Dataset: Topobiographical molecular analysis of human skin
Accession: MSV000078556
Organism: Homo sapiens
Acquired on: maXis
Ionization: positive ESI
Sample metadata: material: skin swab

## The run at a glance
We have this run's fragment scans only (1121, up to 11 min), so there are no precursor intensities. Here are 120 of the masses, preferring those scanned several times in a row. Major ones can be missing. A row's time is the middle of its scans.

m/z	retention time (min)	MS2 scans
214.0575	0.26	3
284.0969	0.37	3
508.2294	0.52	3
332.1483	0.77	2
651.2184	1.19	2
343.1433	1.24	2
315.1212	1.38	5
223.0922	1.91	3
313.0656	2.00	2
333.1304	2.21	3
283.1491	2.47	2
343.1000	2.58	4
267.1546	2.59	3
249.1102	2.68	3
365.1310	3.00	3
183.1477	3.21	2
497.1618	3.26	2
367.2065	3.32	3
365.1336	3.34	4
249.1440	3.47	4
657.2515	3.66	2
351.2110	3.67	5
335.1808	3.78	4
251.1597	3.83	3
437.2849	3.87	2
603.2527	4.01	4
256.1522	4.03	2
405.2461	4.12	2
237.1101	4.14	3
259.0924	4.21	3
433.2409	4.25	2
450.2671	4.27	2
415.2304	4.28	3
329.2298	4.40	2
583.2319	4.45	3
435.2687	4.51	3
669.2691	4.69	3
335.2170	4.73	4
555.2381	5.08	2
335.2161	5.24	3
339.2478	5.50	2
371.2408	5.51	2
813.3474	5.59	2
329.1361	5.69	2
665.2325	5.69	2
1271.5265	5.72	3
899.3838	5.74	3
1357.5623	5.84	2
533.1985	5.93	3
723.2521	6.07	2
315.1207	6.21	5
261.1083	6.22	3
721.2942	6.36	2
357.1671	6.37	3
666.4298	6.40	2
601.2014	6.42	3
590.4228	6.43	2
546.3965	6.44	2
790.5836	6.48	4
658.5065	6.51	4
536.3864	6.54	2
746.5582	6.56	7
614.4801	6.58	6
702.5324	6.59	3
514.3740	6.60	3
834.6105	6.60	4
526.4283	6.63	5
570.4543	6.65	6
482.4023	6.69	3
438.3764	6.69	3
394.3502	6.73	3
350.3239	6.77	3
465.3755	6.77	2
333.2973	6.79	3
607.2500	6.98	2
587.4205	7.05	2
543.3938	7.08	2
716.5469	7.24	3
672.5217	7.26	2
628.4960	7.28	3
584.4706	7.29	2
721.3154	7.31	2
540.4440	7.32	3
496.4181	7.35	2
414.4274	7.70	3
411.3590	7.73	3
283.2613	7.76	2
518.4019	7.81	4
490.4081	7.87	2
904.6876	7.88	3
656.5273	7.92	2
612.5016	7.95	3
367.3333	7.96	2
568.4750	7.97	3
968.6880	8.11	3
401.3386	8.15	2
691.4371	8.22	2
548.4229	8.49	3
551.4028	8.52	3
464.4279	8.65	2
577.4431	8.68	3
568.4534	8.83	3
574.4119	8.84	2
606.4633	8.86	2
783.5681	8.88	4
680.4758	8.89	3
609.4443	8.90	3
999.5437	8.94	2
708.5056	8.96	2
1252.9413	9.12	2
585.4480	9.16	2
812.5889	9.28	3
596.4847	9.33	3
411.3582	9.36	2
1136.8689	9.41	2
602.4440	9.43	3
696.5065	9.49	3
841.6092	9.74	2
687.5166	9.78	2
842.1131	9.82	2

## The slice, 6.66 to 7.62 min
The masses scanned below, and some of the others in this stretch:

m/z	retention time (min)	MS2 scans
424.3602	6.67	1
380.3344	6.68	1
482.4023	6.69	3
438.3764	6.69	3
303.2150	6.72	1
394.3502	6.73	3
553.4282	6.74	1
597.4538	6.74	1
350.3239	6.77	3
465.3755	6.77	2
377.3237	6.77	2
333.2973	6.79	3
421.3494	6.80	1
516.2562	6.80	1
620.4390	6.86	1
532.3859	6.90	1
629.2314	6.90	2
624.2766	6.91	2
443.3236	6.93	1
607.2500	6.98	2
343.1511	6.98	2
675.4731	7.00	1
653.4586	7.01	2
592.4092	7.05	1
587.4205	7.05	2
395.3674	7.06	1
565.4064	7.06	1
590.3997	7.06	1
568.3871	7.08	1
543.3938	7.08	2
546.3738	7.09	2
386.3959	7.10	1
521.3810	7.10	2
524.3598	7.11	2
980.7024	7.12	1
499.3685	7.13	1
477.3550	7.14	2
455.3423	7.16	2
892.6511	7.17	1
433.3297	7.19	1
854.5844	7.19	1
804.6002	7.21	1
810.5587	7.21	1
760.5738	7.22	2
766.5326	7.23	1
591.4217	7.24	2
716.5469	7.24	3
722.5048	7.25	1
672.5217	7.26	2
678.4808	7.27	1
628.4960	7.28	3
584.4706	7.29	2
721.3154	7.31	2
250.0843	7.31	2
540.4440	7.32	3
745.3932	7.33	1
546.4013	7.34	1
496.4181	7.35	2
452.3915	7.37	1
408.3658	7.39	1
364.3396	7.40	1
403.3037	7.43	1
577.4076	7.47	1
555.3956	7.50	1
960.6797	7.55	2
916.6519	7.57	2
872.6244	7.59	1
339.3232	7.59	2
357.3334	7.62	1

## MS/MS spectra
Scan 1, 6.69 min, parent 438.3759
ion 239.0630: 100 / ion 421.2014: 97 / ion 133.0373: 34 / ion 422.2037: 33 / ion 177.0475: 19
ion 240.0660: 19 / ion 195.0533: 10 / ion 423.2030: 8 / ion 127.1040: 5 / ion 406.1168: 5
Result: Ion formula probably C23H52NO6+. This scan alone may not settle the call. Much of the strong signal is not assigned to this ion.

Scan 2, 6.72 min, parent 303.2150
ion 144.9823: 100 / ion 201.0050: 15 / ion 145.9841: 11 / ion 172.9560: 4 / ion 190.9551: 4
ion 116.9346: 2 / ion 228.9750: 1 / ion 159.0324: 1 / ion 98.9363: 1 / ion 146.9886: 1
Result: Composition C16H31O5+; not identified further. This scan alone may not settle the call. Much of the strong signal is not assigned to this ion.

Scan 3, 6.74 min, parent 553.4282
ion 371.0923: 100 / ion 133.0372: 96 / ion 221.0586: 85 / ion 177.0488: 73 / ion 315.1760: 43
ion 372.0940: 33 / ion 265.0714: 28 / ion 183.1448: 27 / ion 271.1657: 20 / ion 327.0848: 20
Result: Ion formula probably C29H61O9+. This scan alone may not settle the call. Much of the strong signal is not assigned to this ion.

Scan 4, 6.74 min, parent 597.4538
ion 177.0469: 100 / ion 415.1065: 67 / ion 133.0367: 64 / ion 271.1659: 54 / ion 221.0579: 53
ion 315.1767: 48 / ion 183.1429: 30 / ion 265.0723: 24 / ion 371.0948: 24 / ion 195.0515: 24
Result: Ion formula probably C31H65O10+. This scan alone may not settle the call.

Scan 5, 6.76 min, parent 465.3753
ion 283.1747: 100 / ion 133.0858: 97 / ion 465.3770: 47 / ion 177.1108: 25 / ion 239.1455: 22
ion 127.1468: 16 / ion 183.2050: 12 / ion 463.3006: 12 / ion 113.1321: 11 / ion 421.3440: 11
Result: Ion formula probably C25H53O7+. This scan alone may not settle the call.
Candidates for C25H52O7 [M+H]+, with the chance of each:
  CCCCCCCCCCCCCOCCOCCOCCOCCOCCOCCO 0.26
  CCCCCCCCC(CCCC)OCCOCCOCCOCCOCCOCCO 0.07
  CCCCCCCC(CCCCC)OCCOCCOCCOCCOCCOCCO 0.06
  CCCCCCC(CCCCC)COCCOCCOCCOCCOCCOCCO 0.04
  CC(C)CCCCCCCCCCOCCOCCOCCOCCOCCOCCO 0.03
  something else 0.54
Peaks:
  113.1321 C8H17+
  127.1468 C9H19+
  239.1455 C10H23O6+
  283.1747 C12H27O7+
  465.3770 precursor

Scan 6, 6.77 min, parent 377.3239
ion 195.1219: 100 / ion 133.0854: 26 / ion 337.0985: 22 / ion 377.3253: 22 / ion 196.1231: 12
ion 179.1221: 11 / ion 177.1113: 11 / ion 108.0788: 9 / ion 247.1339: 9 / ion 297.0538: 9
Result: Likely formula C21H44O5 ([M+H]+, ion C21H45O5+). This scan alone may not settle the call.
Candidates for C21H44O5 [M+H]+, with the chance of each:
  2-[2-[2-(2-tridecoxyethoxy)ethoxy]ethoxy]ethanol, CCCCCCCCCCCCCOCCOCCOCCOCCO 0.27
  2-[2-[2-(2-tridecan-6-yloxyethoxy)ethoxy]ethoxy]ethanol, CCCCCCCC(CCCCC)OCCOCCOCCOCCO 0.07
  2-[2-[2-(2-tridecan-7-yloxyethoxy)ethoxy]ethoxy]ethanol, CCCCCCC(CCCCCC)OCCOCCOCCOCCO 0.05
  2-[2-[2-(2-tridecan-5-yloxyethoxy)ethoxy]ethoxy]ethanol, CCCCCCCCC(CCCC)OCCOCCOCCOCCO 0.04
  something else 0.57
Peaks:
  195.1219 C8H19O5+
  377.3253 precursor

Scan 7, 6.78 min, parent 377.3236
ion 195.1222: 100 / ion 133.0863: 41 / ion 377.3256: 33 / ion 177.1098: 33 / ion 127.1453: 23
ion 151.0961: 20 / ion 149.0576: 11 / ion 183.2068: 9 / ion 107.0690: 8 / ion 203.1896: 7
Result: Likely formula C21H44O5 ([M+H]+, ion C21H45O5+). This scan alone may not settle the call.
Candidates for C21H44O5 [M+H]+, with the chance of each:
  2-[2-[2-(2-tridecoxyethoxy)ethoxy]ethoxy]ethanol, CCCCCCCCCCCCCOCCOCCOCCOCCO 0.27
  2-[2-[2-(2-tridecan-6-yloxyethoxy)ethoxy]ethoxy]ethanol, CCCCCCCC(CCCCC)OCCOCCOCCOCCO 0.07
  2-[2-[2-(2-tridecan-7-yloxyethoxy)ethoxy]ethoxy]ethanol, CCCCCCC(CCCCCC)OCCOCCOCCOCCO 0.05
  2-[2-[2-(2-tridecan-5-yloxyethoxy)ethoxy]ethoxy]ethanol, CCCCCCCCC(CCCC)OCCOCCOCCOCCO 0.04
  something else 0.57
Peaks:
  107.0690 C4H11O3+
  151.0961 C6H15O4+
  195.1222 C8H19O5+
  377.3256 precursor

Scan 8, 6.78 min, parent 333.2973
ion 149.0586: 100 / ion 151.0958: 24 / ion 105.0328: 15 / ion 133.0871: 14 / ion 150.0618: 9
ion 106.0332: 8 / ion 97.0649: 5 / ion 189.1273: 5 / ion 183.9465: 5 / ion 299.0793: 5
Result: Composition C19H41O4+; not identified further. This scan alone may not settle the call.

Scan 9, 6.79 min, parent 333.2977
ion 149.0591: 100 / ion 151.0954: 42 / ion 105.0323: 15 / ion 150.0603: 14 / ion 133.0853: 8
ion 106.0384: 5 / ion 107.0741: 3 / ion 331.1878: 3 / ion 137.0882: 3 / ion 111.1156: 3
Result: Likely formula C19H40O4 ([M+H]+, ion C19H41O4+).

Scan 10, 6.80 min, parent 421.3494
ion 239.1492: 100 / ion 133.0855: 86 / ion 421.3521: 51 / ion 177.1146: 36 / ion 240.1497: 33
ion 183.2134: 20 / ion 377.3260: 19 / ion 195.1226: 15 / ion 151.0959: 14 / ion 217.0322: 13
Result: Likely formula C23H48O6 ([M+H]+, ion C23H49O6+). This scan alone may not settle the call.
Candidates for C23H48O6 [M+H]+, with the chance of each:
  2-[2-[2-[2-(2-tridecoxyethoxy)ethoxy]ethoxy]ethoxy]ethanol, CCCCCCCCCCCCCOCCOCCOCCOCCOCCO 0.13
  CC(C)CCCCCCCCCCOCCOCCOCCOCCOCCO 0.04
  something else 0.83
Peaks:
  151.0959 C6H15O4+
  195.1226 C8H19O5+
  239.1492 C10H23O6+
  377.3260 C21H45O5+ loss of C2H4O
  421.3521 precursor

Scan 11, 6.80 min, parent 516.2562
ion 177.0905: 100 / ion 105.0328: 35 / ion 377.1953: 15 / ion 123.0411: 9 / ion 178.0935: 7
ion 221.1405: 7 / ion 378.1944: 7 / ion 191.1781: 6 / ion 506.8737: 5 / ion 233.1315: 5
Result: Likely formula C28H34O8 ([M+NH4]+, ion C28H38NO8+). This scan alone may not settle the call.
Peaks:
  105.0328 C7H5O+
  177.0905 C11H13O2+
  191.1781 C14H23+
  233.1315 C18H17+
  377.1953 C21H29O6+

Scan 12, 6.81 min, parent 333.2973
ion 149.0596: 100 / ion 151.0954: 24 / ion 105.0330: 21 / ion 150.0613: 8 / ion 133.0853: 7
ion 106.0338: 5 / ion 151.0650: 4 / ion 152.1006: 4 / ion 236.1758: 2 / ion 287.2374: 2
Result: Composition C19H41O4+; not identified further. This scan alone may not settle the call.

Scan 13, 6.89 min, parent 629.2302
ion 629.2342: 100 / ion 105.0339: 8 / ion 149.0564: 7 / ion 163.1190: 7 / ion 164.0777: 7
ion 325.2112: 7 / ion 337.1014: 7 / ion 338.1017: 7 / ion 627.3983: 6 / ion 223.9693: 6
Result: Ion formula probably C36H37O10+. This ion alone may not settle the call.

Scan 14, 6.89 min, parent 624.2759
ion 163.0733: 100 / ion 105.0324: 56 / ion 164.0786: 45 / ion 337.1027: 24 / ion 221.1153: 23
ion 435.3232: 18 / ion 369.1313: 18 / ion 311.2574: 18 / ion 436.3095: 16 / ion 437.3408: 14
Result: Likely formula C34H38O10 ([M+NH4]+, ion C34H42NO10+). Class: Benzene and substituted derivatives. This scan alone may not settle the call.
Peaks:
  105.0324 C7H5O+
  163.0733 C10H11O2+
  221.1153 C13H17O3+
  369.1313 C21H21O6+

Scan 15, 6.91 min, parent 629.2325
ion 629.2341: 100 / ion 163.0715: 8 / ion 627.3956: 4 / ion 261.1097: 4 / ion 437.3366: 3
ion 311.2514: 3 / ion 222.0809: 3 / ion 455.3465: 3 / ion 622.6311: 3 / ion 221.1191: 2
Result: Comes out with scan 14, and the two masses fit one molecule, C34H38O10, as [M+NH4]+ there and [M+Na]+ here. The ion is then C34H38NaO10+.

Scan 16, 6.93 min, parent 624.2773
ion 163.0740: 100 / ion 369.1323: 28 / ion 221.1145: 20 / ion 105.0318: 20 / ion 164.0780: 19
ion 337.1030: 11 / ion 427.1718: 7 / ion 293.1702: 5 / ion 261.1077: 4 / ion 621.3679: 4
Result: Likely formula C34H38O10 ([M+NH4]+, ion C34H42NO10+). Class: Benzene and substituted derivatives. This scan alone may not settle the call.
Peaks:
  105.0318 C7H5O+
  163.0740 C10H11O2+
  221.1145 C13H17O3+
  293.1702 C17H25O4+
  369.1323 C21H21O6+
  427.1718 C24H27O7+

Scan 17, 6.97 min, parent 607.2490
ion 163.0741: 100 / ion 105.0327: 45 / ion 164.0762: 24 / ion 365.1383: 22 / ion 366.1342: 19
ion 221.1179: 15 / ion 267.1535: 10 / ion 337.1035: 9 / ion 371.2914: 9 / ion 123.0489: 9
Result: Appears at about the same time as scan 14, and the two masses fit one molecule, C34H38O10, as [M+NH4]+ there and [M+H]+ here. That would make the ion C34H39O10+.
Peaks:
  105.0327 C7H5O+
  163.0741 C10H11O2+
  221.1179 C13H17O3+
  337.1035 C20H17O5+

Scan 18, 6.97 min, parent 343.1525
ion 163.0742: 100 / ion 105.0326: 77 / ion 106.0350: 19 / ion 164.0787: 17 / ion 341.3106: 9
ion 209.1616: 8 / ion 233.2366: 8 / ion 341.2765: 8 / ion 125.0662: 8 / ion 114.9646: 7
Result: [M+H]+ of C20H22O5; a weak lead is Di(propylene glycol) dibenzoate, CC(COCC(C)OC(=O)c1ccccc1)OC(=O)c1ccccc1 or something close to it. This scan alone may not settle the call.
Candidates for C20H22O5 [M+H]+, with the chance of each:
  Di(propylene glycol) dibenzoate, CC(COCC(C)OC(=O)c1ccccc1)OC(=O)c1ccccc1 0.33
  2-(2-benzoyloxypropoxy)propyl benzoate, CC(COC(=O)c1ccccc1)OCC(C)OC(=O)c1ccccc1 0.19
  3-(3-benzoyloxypropoxy)propyl benzoate, O=C(OCCCOCCCOC(=O)c1ccccc1)c1ccccc1 0.10
  3-(2-benzoyloxypropoxy)propyl benzoate, CC(COCCCOC(=O)c1ccccc1)OC(=O)c1ccccc1 0.03
  something else 0.35
Peaks:
  105.0326 C7H5O+
  163.0742 C10H11O2+

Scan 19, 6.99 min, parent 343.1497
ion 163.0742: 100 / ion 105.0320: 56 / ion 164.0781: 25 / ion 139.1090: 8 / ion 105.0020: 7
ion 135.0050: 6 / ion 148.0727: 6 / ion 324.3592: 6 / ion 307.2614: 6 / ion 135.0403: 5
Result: [M+H]+ of C20H22O5; a weak lead is Di(propylene glycol) dibenzoate, CC(COCC(C)OC(=O)c1ccccc1)OC(=O)c1ccccc1 or something close to it. This scan alone may not settle the call.
Candidates for C20H22O5 [M+H]+, with the chance of each:
  Di(propylene glycol) dibenzoate, CC(COCC(C)OC(=O)c1ccccc1)OC(=O)c1ccccc1 0.33
  2-(2-benzoyloxypropoxy)propyl benzoate, CC(COC(=O)c1ccccc1)OCC(C)OC(=O)c1ccccc1 0.19
  3-(3-benzoyloxypropoxy)propyl benzoate, O=C(OCCCOCCCOC(=O)c1ccccc1)c1ccccc1 0.10
  3-(2-benzoyloxypropoxy)propyl benzoate, CC(COCCCOC(=O)c1ccccc1)OC(=O)c1ccccc1 0.03
  something else 0.35
Peaks:
  105.0320 C7H5O+
  163.0742 C10H11O2+

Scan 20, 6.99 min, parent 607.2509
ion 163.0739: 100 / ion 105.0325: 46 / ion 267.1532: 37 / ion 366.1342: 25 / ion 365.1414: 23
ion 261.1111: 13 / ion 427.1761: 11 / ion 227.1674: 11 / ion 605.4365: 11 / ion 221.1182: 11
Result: Elutes with scan 14, and the two masses fit one molecule, C34H38O10, as [M+NH4]+ there and [M+H]+ here. So this ion is probably C34H39O10+.
Peaks:
  105.0325 C7H5O+
  163.0739 C10H11O2+
  221.1182 C13H17O3+
  261.1111 C15H17O4+
  365.1414 C15H25O10+
  427.1761 C24H27O7+

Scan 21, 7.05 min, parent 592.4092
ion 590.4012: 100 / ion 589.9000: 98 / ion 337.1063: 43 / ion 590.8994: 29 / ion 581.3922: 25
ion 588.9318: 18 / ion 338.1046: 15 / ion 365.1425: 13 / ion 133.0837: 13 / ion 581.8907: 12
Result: Ion formula probably C36H54N3O4+. This ion alone may not settle the call. Much of the strong signal is not assigned to this ion.

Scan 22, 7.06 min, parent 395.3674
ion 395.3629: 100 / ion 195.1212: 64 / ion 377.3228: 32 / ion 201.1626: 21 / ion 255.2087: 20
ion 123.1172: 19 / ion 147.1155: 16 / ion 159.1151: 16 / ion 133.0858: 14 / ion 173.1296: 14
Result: Ion formula probably C29H47+. This scan alone may not settle the call.

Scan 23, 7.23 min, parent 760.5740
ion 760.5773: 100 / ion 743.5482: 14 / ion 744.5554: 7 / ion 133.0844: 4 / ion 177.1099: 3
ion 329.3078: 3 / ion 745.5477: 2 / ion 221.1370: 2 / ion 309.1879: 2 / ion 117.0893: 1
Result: Likely formula C38H78O13 ([M+NH4]+, ion C38H82NO13+).
Candidates for C38H78O13 [M+NH4]+, with the chance of each:
  CCCCCCCCCCCCCCOCCOCCOCCOCCOCCOCCOCCOCCOCCOCCOCCOCCO 0.53
  something else 0.47
Peaks:
  117.0893 C6H13O2+
  133.0844 C6H13O3+
  177.1099 C8H17O4+
  221.1370 C10H21O5+
  309.1879 C14H29O7+
  743.5482 C38H79O13+ loss of NH3
  760.5773 precursor

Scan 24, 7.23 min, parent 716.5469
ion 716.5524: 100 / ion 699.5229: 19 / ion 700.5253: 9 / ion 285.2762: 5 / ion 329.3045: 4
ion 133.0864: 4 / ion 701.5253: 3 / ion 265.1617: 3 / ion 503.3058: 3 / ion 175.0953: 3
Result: Ion formula probably C36H78NO12+. This scan alone may not settle the call.
Peaks:
  133.0864 C6H13O3+
  175.0953 C8H15O4+
  265.1617 C12H25O6+
  285.2762 C18H37O2+
  329.3045 C20H41O3+
  503.3058 C22H47O12+
  699.5229 C36H75O12+ loss of NH3
  716.5524 precursor

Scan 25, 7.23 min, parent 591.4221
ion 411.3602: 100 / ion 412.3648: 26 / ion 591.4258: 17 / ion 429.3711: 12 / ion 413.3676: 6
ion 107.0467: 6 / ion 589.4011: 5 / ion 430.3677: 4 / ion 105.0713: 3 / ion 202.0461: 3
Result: [M+H]+ of C35H58O7; a weak lead is CCC(CCC(C)C1CCC2C3C(=O)C=C4CC(OC5OC(CO)C(O)C(O)C5O)CCC4(C)C3CCC12C)C(C)C or something close to it. Class: Steroids and steroid derivatives.
Peaks:
  107.0467 C7H7O+
  411.3602 C29H47O+
  429.3711 C29H49O2+
  591.4258 precursor

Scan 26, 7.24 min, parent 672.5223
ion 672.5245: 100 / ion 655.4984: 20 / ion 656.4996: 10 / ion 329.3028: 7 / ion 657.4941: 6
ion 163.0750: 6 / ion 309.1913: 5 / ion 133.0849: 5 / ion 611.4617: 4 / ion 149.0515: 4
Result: Ion formula probably C34H74NO11+. This scan alone may not settle the call.
Peaks:
  133.0849 C6H13O3+
  163.0750 C10H11O2+
  309.1913 C14H29O7+
  329.3028 C20H41O3+
  655.4984 C34H71O11+ loss of NH3
  672.5245 precursor

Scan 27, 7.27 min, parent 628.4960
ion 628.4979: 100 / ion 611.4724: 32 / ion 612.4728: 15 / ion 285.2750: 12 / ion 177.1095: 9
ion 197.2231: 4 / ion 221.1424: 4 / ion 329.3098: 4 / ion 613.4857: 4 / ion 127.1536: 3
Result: [M+NH4]+ of C32H66O10; a weak lead is CCCCCCCCCCCCCCOCCOCCOCCOCCOCCOCCOCCOCCOCCO or something close to it. This scan alone may not settle the call.
Peaks:
  177.1095 C8H17O4+
  197.2231 C14H29+
  285.2750 C18H37O2+
  611.4724 C32H67O10+ loss of NH3
  628.4979 precursor

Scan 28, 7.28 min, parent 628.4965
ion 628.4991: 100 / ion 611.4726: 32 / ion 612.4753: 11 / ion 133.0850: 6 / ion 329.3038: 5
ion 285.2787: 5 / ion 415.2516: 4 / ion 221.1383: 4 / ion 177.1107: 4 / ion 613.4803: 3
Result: [M+NH4]+ of C32H66O10; a weak lead is CCCCCCCCCCCCCCOCCOCCOCCOCCOCCOCCOCCOCCOCCO or something close to it. Class: Organooxygen compounds.
Peaks:
  133.0850 C6H13O3+
  177.1107 C8H17O4+
  221.1383 C10H21O5+
  285.2787 C18H37O2+
  329.3038 C20H41O3+
  415.2516 C18H39O10+
  611.4726 C32H67O10+ loss of NH3
  628.4991 precursor

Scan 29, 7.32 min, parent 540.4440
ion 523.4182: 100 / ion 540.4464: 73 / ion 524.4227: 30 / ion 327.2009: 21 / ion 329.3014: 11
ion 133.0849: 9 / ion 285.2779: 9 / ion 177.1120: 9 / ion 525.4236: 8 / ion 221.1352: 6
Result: [M+NH4]+ of C28H58O8; a weak lead is CCCCCCCCCCCCCCOCCOCCOCCOCCOCCOCCOCCO or something close to it.
Peaks:
  221.1352 C10H21O5+
  285.2779 C18H37O2+
  327.2009 C14H31O8+
  523.4182 C28H59O8+ loss of NH3
  540.4464 precursor

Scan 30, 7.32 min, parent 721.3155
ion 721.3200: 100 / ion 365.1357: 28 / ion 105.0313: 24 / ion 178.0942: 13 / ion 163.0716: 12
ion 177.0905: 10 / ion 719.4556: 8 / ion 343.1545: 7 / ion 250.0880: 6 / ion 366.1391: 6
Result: Likely formula C38H50O12 ([M+Na]+, ion C38H50NaO12+). This scan alone may not settle the call.
Peaks:
  163.0716 C8H12NaO2+
  177.0905 C11H13O2+
  721.3200 precursor

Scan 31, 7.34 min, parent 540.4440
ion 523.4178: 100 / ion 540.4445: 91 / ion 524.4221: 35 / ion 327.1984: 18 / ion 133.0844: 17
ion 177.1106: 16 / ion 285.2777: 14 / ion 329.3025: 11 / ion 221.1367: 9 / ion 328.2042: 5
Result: [M+NH4]+ of C28H58O8; a weak lead is CCCCCCCCCCCCCCOCCOCCOCCOCCOCCOCCOCCO or something close to it.
Peaks:
  285.2777 C18H37O2+
  327.1984 C14H31O8+
  523.4178 C28H59O8+ loss of NH3
  540.4445 precursor

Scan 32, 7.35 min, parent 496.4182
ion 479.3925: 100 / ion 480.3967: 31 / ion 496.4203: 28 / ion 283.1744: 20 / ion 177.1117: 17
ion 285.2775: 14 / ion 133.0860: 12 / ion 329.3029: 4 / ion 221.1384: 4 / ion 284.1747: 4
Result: [M+NH4]+ of C26H54O7; a weak lead is 3,6,9,12,15,18-Hexaoxadotriacontan-1-ol, CCCCCCCCCCCCCCOCCOCCOCCOCCOCCOCCO or something close to it. Class: Organooxygen compounds.
Peaks:
  283.1744 C12H27O7+
  479.3925 C26H55O7+ loss of NH3
  496.4203 precursor

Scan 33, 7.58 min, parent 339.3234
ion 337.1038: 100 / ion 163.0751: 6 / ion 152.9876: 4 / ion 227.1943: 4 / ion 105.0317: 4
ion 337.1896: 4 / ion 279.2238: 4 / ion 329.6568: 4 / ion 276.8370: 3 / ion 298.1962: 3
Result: Ion formula probably C22H43O2+. This scan alone may not settle the call. Much of the strong signal is not assigned to this ion.

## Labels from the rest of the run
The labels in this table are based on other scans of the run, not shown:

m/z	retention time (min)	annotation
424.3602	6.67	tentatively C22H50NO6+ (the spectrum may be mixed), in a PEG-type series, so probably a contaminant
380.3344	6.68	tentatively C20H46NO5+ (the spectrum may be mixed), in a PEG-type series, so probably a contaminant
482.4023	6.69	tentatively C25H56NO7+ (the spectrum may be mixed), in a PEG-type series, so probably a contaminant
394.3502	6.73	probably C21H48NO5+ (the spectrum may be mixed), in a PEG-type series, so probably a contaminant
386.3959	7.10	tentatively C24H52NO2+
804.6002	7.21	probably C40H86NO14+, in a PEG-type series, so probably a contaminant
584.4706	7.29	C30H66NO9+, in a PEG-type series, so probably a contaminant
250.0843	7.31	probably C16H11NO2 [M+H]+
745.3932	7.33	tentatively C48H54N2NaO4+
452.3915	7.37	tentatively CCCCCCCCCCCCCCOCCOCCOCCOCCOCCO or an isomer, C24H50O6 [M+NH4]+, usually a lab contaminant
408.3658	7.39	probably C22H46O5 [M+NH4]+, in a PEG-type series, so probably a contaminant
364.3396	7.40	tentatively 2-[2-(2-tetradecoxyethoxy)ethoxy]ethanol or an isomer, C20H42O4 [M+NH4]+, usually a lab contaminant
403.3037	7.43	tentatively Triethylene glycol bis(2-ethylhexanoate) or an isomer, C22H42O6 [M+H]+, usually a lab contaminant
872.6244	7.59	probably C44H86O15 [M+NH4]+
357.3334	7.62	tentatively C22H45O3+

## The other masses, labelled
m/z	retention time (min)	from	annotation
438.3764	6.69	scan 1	tentatively C23H52NO6+ (the spectrum may be mixed), in a PEG-type series, so probably a contaminant
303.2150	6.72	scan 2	probably C16H31O5+ (the spectrum may be mixed)
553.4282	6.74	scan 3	tentatively C29H61O9+ (the spectrum may be mixed)
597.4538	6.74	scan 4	tentatively C31H65O10+
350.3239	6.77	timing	probably [M+NH4]+ of the molecule that gives 333.2973 (C19H40O4)
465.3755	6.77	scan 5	tentatively C25H53O7+
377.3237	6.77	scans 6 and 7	probably C21H44O5 [M+H]+
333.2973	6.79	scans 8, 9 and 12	probably C19H40O4 [M+H]+
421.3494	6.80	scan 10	probably C23H48O6 [M+H]+
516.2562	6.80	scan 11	probably C28H34O8 [M+NH4]+
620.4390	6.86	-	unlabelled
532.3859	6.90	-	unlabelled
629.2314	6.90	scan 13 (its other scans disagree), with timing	tentatively C36H37O10+, though it may just be [M+Na]+ of the molecule that gives 624.2766 (C34H38O10)
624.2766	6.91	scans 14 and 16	probably C34H38O10 [M+NH4]+
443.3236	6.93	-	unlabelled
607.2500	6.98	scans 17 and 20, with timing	probably [M+H]+ of the molecule that gives 624.2766 (C34H38O10)
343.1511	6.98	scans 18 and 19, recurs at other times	tentatively Di(propylene glycol) dibenzoate or an isomer, C20H22O5 [M+H]+, usually a lab contaminant (perhaps background, or a peak's tail)
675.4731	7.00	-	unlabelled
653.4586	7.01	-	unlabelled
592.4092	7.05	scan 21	tentatively C36H54N3O4+ (the spectrum may be mixed)
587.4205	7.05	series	likely an ethoxylated polymer, in a series 44.026 Da apart in neutral mass
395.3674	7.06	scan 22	tentatively C29H47+
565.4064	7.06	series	likely an ethoxylated polymer, in a series 44.026 Da apart in neutral mass
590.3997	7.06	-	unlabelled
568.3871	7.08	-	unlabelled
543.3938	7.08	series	likely an ethoxylated polymer, in a series 44.026 Da apart in neutral mass
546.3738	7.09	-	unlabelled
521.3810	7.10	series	likely an ethoxylated polymer, in a series 44.026 Da apart in neutral mass
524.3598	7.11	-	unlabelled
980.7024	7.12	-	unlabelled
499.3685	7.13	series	likely an ethoxylated polymer, in a series 44.026 Da apart in neutral mass
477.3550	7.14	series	likely an ethoxylated polymer, in a series 44.026 Da apart in neutral mass
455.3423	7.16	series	likely an ethoxylated polymer, in a series 44.026 Da apart in neutral mass
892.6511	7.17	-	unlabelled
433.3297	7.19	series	likely an ethoxylated polymer, in a series 44.026 Da apart in neutral mass
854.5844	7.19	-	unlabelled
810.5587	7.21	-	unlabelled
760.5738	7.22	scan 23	probably C38H78O13 [M+NH4]+, in a PEG-type series, so probably a contaminant
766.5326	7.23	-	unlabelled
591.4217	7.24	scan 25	tentatively CCC(CCC(C)C1CCC2C3C(=O)C=C4CC(OC5OC(CO)C(O)C(O)C5O)CCC4(C)C3CCC12C)C(C)C or an isomer, C35H58O7 [M+H]+
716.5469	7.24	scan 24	tentatively C36H78NO12+, in a PEG-type series, so probably a contaminant
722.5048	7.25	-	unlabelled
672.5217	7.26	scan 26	tentatively C34H74NO11+, in a PEG-type series, so probably a contaminant
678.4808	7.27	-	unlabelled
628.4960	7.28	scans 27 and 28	tentatively CCCCCCCCCCCCCCOCCOCCOCCOCCOCCOCCOCCOCCOCCO or an isomer, C32H66O10 [M+NH4]+, usually a lab contaminant
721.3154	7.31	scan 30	probably C38H50O12 [M+Na]+
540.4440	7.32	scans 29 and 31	tentatively CCCCCCCCCCCCCCOCCOCCOCCOCCOCCOCCOCCO or an isomer, C28H58O8 [M+NH4]+, usually a lab contaminant
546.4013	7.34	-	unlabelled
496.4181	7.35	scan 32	tentatively 3,6,9,12,15,18-Hexaoxadotriacontan-1-ol or an isomer, C26H54O7 [M+NH4]+, usually a lab contaminant
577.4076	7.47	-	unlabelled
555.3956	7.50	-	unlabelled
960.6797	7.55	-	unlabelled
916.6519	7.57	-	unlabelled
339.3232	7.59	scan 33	tentatively C22H43O2+ (the spectrum may be mixed)

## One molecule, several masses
- At 6.79 min, 2 masses probably come from one molecule, C19H40O4: 333.2973 [M+H]+ and 350.3239 [M+NH4]+.
- At 6.91 min, 2 masses probably come from one molecule, C34H38O10: 624.2766 [M+NH4]+ and 607.2500 [M+H]+.